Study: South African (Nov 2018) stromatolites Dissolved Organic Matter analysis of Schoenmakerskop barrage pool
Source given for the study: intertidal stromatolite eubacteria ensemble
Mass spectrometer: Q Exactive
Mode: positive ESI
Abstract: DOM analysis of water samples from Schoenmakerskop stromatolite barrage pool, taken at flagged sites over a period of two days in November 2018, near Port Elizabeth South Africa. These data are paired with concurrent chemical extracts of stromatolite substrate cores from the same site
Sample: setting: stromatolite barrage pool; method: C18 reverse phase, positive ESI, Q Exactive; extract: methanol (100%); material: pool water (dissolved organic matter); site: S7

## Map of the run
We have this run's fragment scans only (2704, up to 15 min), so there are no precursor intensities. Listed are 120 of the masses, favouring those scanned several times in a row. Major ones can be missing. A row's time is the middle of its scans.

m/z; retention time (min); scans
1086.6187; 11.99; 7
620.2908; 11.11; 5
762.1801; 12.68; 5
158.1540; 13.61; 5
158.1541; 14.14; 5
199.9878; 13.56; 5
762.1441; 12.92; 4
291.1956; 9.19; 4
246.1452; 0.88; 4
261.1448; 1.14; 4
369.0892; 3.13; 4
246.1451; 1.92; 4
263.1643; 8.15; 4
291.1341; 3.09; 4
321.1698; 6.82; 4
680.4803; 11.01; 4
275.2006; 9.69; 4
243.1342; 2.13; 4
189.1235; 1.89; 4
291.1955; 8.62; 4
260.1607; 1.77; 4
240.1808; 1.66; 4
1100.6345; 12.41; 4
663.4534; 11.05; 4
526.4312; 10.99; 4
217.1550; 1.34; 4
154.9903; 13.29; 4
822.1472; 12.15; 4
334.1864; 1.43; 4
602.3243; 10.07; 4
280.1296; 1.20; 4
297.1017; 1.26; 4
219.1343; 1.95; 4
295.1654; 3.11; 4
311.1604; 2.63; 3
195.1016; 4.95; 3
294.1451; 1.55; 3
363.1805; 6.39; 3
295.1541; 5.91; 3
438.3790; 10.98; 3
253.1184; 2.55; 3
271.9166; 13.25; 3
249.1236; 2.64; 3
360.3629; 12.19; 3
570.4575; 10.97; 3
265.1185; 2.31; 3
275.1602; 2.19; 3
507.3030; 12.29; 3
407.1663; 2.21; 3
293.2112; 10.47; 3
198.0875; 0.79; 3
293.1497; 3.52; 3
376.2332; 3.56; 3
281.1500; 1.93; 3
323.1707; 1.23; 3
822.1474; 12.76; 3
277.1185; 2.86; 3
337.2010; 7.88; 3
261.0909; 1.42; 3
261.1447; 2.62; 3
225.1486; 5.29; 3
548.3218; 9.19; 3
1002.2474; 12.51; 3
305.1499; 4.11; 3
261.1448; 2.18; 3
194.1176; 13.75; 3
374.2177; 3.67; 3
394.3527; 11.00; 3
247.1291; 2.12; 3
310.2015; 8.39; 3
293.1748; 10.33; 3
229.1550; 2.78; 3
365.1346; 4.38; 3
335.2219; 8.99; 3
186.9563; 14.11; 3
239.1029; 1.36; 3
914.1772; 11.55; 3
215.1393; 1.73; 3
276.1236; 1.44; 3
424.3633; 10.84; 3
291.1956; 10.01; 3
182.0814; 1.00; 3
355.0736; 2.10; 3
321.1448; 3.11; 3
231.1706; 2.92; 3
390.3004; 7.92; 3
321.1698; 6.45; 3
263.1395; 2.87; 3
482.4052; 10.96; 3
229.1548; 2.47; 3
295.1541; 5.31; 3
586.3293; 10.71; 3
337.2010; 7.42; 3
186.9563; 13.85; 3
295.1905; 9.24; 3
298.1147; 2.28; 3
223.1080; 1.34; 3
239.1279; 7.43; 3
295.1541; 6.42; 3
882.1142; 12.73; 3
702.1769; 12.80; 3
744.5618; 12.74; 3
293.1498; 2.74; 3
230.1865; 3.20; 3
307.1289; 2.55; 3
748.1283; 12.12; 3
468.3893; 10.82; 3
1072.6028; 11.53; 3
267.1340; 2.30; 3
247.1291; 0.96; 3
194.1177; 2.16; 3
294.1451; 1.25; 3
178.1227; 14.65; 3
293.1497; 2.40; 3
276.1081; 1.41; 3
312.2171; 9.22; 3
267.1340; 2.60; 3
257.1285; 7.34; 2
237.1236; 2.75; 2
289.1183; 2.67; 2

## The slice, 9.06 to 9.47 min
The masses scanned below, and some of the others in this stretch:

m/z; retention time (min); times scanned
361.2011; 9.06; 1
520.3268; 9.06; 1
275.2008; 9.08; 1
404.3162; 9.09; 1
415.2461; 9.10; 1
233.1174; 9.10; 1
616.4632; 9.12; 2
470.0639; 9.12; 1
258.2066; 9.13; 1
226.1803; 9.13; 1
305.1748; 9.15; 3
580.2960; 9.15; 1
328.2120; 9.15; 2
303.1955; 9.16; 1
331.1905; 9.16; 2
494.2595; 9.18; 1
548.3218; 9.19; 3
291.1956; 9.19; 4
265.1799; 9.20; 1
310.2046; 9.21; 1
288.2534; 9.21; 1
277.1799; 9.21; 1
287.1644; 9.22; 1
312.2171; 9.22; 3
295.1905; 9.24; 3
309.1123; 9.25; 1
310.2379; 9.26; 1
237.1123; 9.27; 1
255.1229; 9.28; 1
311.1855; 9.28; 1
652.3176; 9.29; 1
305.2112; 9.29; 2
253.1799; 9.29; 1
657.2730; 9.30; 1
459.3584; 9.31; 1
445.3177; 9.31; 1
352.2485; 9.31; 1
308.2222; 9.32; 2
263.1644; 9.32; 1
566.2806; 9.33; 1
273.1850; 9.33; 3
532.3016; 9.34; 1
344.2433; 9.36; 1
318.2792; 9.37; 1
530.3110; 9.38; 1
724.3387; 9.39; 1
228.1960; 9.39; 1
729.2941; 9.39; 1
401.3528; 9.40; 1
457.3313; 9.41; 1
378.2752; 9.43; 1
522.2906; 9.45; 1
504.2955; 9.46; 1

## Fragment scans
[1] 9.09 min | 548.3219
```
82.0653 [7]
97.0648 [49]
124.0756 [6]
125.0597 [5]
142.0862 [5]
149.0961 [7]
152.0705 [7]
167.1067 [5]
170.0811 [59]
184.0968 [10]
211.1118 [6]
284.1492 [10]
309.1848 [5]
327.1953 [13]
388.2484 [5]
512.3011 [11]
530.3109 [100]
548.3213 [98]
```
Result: Ion formula C30H46NO8+; adduct and structure open. Estimated probability 0.98.

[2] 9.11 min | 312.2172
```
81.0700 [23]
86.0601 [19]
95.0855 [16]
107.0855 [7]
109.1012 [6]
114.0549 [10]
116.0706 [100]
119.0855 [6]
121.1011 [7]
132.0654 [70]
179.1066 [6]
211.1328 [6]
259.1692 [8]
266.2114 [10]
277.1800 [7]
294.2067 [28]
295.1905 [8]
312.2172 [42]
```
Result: Peaks explained: 294.2067 C17H28NO3+, 132.0654 C5H10NO3+, 116.0706 C5H10NO2+, 81.0700 C6H9+. Ion formula C17H30NO4+; adduct and structure open. Estimated probability 1.00.

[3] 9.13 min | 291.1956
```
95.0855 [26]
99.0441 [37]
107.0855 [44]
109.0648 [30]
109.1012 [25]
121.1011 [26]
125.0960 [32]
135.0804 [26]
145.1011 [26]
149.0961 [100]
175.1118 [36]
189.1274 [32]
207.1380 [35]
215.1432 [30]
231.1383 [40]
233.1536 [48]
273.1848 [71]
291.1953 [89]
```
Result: Ion formula C18H27O3+; adduct and structure open. Estimated probability 1.00.

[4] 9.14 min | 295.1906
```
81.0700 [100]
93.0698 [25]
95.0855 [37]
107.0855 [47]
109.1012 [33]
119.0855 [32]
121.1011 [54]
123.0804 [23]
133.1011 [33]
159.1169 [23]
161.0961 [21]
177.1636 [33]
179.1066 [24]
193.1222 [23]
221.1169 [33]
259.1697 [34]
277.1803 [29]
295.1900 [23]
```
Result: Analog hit: 3a-hydroxy-3,5a,9-trimethyl-2H,3H,3aH,4H,5H,5aH,6H,7H,8H,9bH-naphtho[1,2-b]furan-2-one | CC1=C2C3OC(=O)C(C)C3(O)CCC2(C)CCC1 | [M+H]+ | delta +44.0262 | +C2H4O. Ion C17H27O4+, neutral C17H26O4. The link is tentative.

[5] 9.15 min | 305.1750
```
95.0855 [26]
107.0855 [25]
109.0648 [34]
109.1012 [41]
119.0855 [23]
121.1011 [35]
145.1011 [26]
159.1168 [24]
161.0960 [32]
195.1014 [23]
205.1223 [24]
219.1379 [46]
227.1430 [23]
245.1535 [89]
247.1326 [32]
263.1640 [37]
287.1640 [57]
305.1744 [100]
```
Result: Ion formula C18H25O4+; adduct and structure open. Estimated probability 1.00.

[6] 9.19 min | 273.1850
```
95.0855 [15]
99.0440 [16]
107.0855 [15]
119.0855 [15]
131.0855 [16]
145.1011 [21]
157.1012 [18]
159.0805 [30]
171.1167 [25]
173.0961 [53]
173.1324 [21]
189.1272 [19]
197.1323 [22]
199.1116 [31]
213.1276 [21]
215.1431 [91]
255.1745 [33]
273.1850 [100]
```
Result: Assigned ions: 255.1745 C18H23O+, 215.1431 C15H19O+, 199.1116 C14H15O+, 173.0961 C12H13O+, 171.1167 C13H15+, 159.0805 C11H11O+. Ion formula C18H25O2+; adduct and structure open. Estimated probability 1.00.

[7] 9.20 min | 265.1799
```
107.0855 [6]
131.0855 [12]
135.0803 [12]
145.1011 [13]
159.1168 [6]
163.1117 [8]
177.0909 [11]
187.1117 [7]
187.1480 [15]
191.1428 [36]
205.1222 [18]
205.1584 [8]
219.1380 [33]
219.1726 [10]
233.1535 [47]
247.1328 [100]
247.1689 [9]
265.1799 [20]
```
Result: Neutral losses: CH4O to 233.1535, C2H6O to 219.1380. Ion formula C16H25O3+; adduct and structure open. Estimated probability 1.00.

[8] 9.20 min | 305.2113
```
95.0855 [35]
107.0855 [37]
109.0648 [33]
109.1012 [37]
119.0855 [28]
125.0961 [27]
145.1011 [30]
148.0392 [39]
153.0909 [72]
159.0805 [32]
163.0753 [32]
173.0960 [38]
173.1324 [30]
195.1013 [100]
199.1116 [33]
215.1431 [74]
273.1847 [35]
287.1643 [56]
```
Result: Assigned ions: 215.1431 C15H19O+, 195.1013 C11H15O3+. Ion formula C19H29O3+; adduct and structure open. Estimated probability 1.00.

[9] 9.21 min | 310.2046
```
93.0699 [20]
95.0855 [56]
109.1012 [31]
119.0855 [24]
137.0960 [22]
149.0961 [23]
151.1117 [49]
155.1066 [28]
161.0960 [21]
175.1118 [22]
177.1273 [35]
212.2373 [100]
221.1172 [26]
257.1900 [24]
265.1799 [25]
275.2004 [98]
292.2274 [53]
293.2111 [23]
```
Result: Fragments with one fitting formula: 119.0855 C9H11+, 109.1012 C8H13+, 95.0855 C7H11+, 93.0699 C7H9+.

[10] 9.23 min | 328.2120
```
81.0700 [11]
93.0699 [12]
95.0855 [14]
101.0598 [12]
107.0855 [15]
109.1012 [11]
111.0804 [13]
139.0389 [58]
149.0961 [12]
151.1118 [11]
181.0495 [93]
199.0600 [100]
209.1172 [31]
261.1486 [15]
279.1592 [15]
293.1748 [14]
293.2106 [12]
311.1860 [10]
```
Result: Neutral losses: NH3 to 311.1860, H2O + NH3 to 293.1748. Ion formula C17H30NO5+; adduct and structure open. This scan alone may not settle the call. Estimated probability 0.97.

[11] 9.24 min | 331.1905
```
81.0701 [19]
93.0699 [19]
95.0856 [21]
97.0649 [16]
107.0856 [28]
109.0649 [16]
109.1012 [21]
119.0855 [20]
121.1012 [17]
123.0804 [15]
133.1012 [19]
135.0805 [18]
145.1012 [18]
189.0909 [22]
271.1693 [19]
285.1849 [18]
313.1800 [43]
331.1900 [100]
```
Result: Ion formula C20H27O4+; adduct and structure open. Estimated probability 1.00.

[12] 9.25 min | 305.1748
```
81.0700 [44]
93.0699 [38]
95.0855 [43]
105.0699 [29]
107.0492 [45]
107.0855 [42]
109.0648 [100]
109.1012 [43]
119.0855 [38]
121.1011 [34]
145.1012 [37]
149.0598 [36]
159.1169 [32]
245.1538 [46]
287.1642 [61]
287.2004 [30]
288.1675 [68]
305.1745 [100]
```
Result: Ion formula C18H25O4+; adduct and structure open. Estimated probability 1.00.

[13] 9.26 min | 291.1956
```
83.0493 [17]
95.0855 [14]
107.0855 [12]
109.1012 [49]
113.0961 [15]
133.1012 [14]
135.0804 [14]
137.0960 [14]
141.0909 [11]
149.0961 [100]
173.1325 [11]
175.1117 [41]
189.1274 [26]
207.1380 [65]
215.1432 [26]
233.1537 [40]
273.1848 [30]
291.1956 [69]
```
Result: Fragments: 273.1848 C18H25O2+, 233.1537 C15H21O2+, 207.1380 C13H19O2+, 175.1117 C12H15O+, 149.0961 C10H13O+, 109.1012 C8H13+. Ion formula C18H27O3+; adduct and structure open. Estimated probability 1.00.

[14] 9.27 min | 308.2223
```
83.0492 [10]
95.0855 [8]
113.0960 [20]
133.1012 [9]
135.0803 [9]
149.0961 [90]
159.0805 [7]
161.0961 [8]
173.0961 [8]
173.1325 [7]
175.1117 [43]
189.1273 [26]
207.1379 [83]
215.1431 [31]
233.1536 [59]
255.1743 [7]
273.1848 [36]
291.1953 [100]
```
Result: Fragment formulas: 291.1953 C18H27O3+, 273.1848 C18H25O2+, 233.1536 C15H21O2+, 207.1379 C13H19O2+, 175.1117 C12H15O+, 149.0961 C10H13O+. Ion formula C18H30NO3+; adduct and structure open. Estimated probability 1.00.

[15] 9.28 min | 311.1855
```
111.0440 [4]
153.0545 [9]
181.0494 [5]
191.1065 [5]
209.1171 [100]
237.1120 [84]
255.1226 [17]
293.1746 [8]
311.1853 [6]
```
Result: Neutral losses: C4H8 to 255.1226. Likely formula C17H26O5 ([M+H]+, ion C17H27O5+). Estimated probability 0.83.

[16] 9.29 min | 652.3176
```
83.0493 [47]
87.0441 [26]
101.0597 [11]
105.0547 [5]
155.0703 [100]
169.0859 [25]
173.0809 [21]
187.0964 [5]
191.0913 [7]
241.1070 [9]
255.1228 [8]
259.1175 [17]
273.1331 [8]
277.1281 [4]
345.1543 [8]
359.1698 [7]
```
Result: Likely formula C29H46O15 ([M+NH4]+, ion C29H50NO15+). Estimated probability 0.99. Likely class: Carboxylic acids and derivatives.

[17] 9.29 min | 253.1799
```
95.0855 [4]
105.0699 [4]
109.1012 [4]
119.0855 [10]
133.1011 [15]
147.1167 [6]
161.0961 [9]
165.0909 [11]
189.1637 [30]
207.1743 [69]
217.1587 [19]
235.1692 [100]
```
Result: Likely formula C15H24O3 ([M+H]+, ion C15H25O3+). Estimated probability 0.92.

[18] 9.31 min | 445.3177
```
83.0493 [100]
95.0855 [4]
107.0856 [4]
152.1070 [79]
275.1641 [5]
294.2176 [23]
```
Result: Ion formula probably C25H41N4O3+. Estimated probability 0.66.

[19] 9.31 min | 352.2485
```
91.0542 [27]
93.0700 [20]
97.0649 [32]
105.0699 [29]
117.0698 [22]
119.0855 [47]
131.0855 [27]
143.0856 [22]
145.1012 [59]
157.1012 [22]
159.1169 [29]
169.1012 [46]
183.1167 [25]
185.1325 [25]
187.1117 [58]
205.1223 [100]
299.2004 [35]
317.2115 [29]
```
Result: Likely formula C20H30O4 ([M+NH4]+, ion C20H34NO4+). Estimated probability 0.98.

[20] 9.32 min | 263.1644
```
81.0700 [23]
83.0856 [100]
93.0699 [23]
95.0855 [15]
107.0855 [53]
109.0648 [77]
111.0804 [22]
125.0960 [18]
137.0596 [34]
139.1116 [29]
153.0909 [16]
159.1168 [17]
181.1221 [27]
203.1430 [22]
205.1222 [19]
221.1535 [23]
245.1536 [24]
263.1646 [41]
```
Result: Fragments: 109.0648 C7H9O+, 107.0855 C8H11+, 83.0856 C6H11+. Ion formula C16H23O3+; adduct and structure open. Estimated probability 1.00.

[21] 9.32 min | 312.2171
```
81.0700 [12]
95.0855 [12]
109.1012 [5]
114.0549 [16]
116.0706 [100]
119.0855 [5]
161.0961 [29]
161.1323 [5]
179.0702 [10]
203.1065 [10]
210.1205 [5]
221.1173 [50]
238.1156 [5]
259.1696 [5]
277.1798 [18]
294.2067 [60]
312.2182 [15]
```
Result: Appears at about the same time as scan 4, and the two masses fit one molecule, C17H26O4, as [M+H]+ there and [M+NH4]+ here. The ion is then C17H30NO4+.

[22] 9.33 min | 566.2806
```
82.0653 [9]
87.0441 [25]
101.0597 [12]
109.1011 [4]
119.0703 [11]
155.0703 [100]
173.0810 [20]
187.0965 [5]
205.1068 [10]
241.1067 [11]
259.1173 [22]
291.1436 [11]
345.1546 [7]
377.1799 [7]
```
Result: Ion formula C25H44NO13+; adduct and structure open. Estimated probability 1.00. Likely class: Carboxylic acids and derivatives.

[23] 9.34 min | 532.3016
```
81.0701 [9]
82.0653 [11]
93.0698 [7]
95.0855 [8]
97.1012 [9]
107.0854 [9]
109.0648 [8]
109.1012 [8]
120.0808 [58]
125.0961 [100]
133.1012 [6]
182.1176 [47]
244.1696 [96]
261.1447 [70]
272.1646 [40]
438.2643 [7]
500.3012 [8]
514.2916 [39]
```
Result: Neutral losses: H2O to 514.2916. Formula candidates: C28H42N3O7+, score 0.83. Top candidate: [M+H]+ of C28H41N3O7. Under C28H42N3O7+: fragments: 244.1696 C16H22NO+, 125.0961 C8H13O+.

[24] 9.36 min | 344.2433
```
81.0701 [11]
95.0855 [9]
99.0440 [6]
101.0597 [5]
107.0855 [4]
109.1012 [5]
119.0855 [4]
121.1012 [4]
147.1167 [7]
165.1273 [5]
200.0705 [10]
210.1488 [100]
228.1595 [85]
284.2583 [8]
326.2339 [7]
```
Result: Ion formula C18H34NO5+; adduct and structure open. Estimated probability 0.96.

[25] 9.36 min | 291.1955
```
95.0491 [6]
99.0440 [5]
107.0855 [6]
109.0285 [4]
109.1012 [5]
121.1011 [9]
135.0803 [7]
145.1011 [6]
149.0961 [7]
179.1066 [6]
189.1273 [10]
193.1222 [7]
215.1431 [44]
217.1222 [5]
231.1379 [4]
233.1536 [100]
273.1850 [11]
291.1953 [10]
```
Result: Ion formula C18H27O3+; adduct and structure open. Estimated probability 1.00.

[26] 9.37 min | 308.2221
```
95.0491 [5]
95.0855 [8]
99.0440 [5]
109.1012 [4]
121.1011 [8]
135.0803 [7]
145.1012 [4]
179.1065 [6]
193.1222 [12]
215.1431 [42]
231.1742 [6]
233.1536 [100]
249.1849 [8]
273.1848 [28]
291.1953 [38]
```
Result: Ion formula C18H30NO3+; adduct and structure open. Estimated probability 1.00.

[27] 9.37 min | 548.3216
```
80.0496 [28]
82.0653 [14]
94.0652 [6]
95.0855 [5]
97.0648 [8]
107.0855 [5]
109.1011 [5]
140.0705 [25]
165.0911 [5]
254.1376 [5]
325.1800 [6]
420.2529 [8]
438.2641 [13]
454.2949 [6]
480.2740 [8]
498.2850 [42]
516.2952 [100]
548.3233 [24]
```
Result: Assigned ions: 516.2952 C29H42NO7+, 498.2850 C29H40NO6+. Ion formula C30H46NO8+; adduct and structure open. Estimated probability 0.94.

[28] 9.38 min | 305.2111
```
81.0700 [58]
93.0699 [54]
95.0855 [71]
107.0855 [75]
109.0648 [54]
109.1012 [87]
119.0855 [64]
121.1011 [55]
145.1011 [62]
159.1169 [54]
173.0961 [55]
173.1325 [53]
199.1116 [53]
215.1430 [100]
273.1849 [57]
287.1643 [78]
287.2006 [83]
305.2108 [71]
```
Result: Peaks explained: 287.2006 C19H27O2+, 215.1430 C15H19O+, 119.0855 C9H11+, 109.1012 C8H13+, 107.0855 C8H11+, 95.0855 C7H11+. Likely formula C19H28O3 ([M+H]+, ion C19H29O3+). Estimated probability 0.84.

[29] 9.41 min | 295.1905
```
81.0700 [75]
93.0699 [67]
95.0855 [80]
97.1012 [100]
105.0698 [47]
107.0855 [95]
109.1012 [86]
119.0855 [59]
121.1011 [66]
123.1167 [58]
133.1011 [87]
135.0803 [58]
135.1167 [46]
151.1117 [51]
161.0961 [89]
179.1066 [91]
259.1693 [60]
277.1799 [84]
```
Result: Level 3: related to the [M+H-H2O]+ ion of artemisinin, CC1CCC2C(C)C(=O)OC3OC4(C)CCC1C32OO4, with +C2H6 (+30.0470 Da). That gives C17H27O4+. Treat the relationship as a lead only.

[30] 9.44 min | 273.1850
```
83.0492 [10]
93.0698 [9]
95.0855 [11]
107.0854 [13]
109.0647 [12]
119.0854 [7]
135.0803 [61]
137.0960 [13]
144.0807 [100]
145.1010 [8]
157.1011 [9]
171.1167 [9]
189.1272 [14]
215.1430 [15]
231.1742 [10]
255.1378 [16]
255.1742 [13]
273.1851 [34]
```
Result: Neutral losses: H2O to 255.1742, C2H2O to 231.1742. Ion formula C18H25O2+; adduct and structure open. Estimated probability 0.97.

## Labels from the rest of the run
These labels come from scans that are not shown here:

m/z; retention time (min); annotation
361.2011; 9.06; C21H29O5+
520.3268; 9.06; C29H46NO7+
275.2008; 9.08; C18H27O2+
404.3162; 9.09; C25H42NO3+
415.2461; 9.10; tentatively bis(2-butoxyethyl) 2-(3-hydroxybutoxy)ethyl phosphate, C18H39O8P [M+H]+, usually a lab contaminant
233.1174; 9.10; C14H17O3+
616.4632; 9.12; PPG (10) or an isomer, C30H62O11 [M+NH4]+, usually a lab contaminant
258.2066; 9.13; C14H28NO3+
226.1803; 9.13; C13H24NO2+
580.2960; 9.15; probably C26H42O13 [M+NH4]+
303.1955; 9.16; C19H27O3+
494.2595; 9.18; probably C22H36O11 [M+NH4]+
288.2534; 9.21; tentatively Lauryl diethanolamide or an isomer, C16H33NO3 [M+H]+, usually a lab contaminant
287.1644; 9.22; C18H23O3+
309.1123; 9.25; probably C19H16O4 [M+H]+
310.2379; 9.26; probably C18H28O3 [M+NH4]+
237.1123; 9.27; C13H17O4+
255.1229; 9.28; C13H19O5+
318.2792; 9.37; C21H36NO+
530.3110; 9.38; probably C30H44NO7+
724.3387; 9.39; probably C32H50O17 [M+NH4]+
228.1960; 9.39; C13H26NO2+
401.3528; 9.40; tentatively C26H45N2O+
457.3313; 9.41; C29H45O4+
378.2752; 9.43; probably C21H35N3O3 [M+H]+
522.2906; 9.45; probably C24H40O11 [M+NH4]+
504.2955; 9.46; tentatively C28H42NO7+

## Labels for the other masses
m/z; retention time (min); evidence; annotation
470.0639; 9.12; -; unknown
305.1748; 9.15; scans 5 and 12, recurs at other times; C18H25O4+ (perhaps background, or a peak's tail)
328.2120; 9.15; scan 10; probably C17H30NO5+
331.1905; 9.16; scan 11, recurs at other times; C20H27O4+ (perhaps background, or a peak's tail)
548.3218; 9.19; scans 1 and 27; C30H46NO8+
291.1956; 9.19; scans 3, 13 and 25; C18H27O3+
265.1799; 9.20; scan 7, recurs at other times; C16H25O3+ (perhaps background, or a peak's tail)
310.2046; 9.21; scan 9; unknown
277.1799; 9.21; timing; probably [M+H-H2O]+ of the molecule that gives 295.1905 (C17H26O4)
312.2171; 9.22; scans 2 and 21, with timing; probably [M+NH4]+ of the molecule that gives 295.1905 (C17H26O4)
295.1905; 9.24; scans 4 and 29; probably C17H26O4 [M+H]+
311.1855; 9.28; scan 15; probably C17H26O5 [M+H]+
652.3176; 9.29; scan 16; probably C29H46O15 [M+NH4]+
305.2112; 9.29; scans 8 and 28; probably C19H28O3 [M+H]+
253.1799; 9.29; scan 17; probably C15H24O3 [M+H]+
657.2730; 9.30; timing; probably [M+Na]+ of the molecule that gives 652.3176 (C29H46O15)
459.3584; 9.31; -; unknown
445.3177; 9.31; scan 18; tentatively C25H41N4O3+
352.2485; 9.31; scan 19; probably C20H30O4 [M+NH4]+
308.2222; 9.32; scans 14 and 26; C18H30NO3+
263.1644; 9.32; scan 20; C16H23O3+
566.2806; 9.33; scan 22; C25H44NO13+
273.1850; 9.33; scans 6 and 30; C18H25O2+
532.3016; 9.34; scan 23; unknown
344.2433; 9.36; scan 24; C18H34NO5+
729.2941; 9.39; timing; probably [M+Na]+ of the molecule that gives 724.3387 (C32H50O17)

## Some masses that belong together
- At 9.24 min, 3 masses probably come from one molecule, C17H26O4: 295.1905 [M+H]+, 312.2171 [M+NH4]+ and 277.1799 [M+H-H2O]+.
- At 9.29 min, 2 masses probably come from one molecule, C29H46O15: 652.3176 [M+NH4]+ and 657.2730 [M+Na]+.
- At 9.39 min, 2 masses probably come from one molecule, C32H50O17: 724.3387 [M+NH4]+ and 729.2941 [M+Na]+.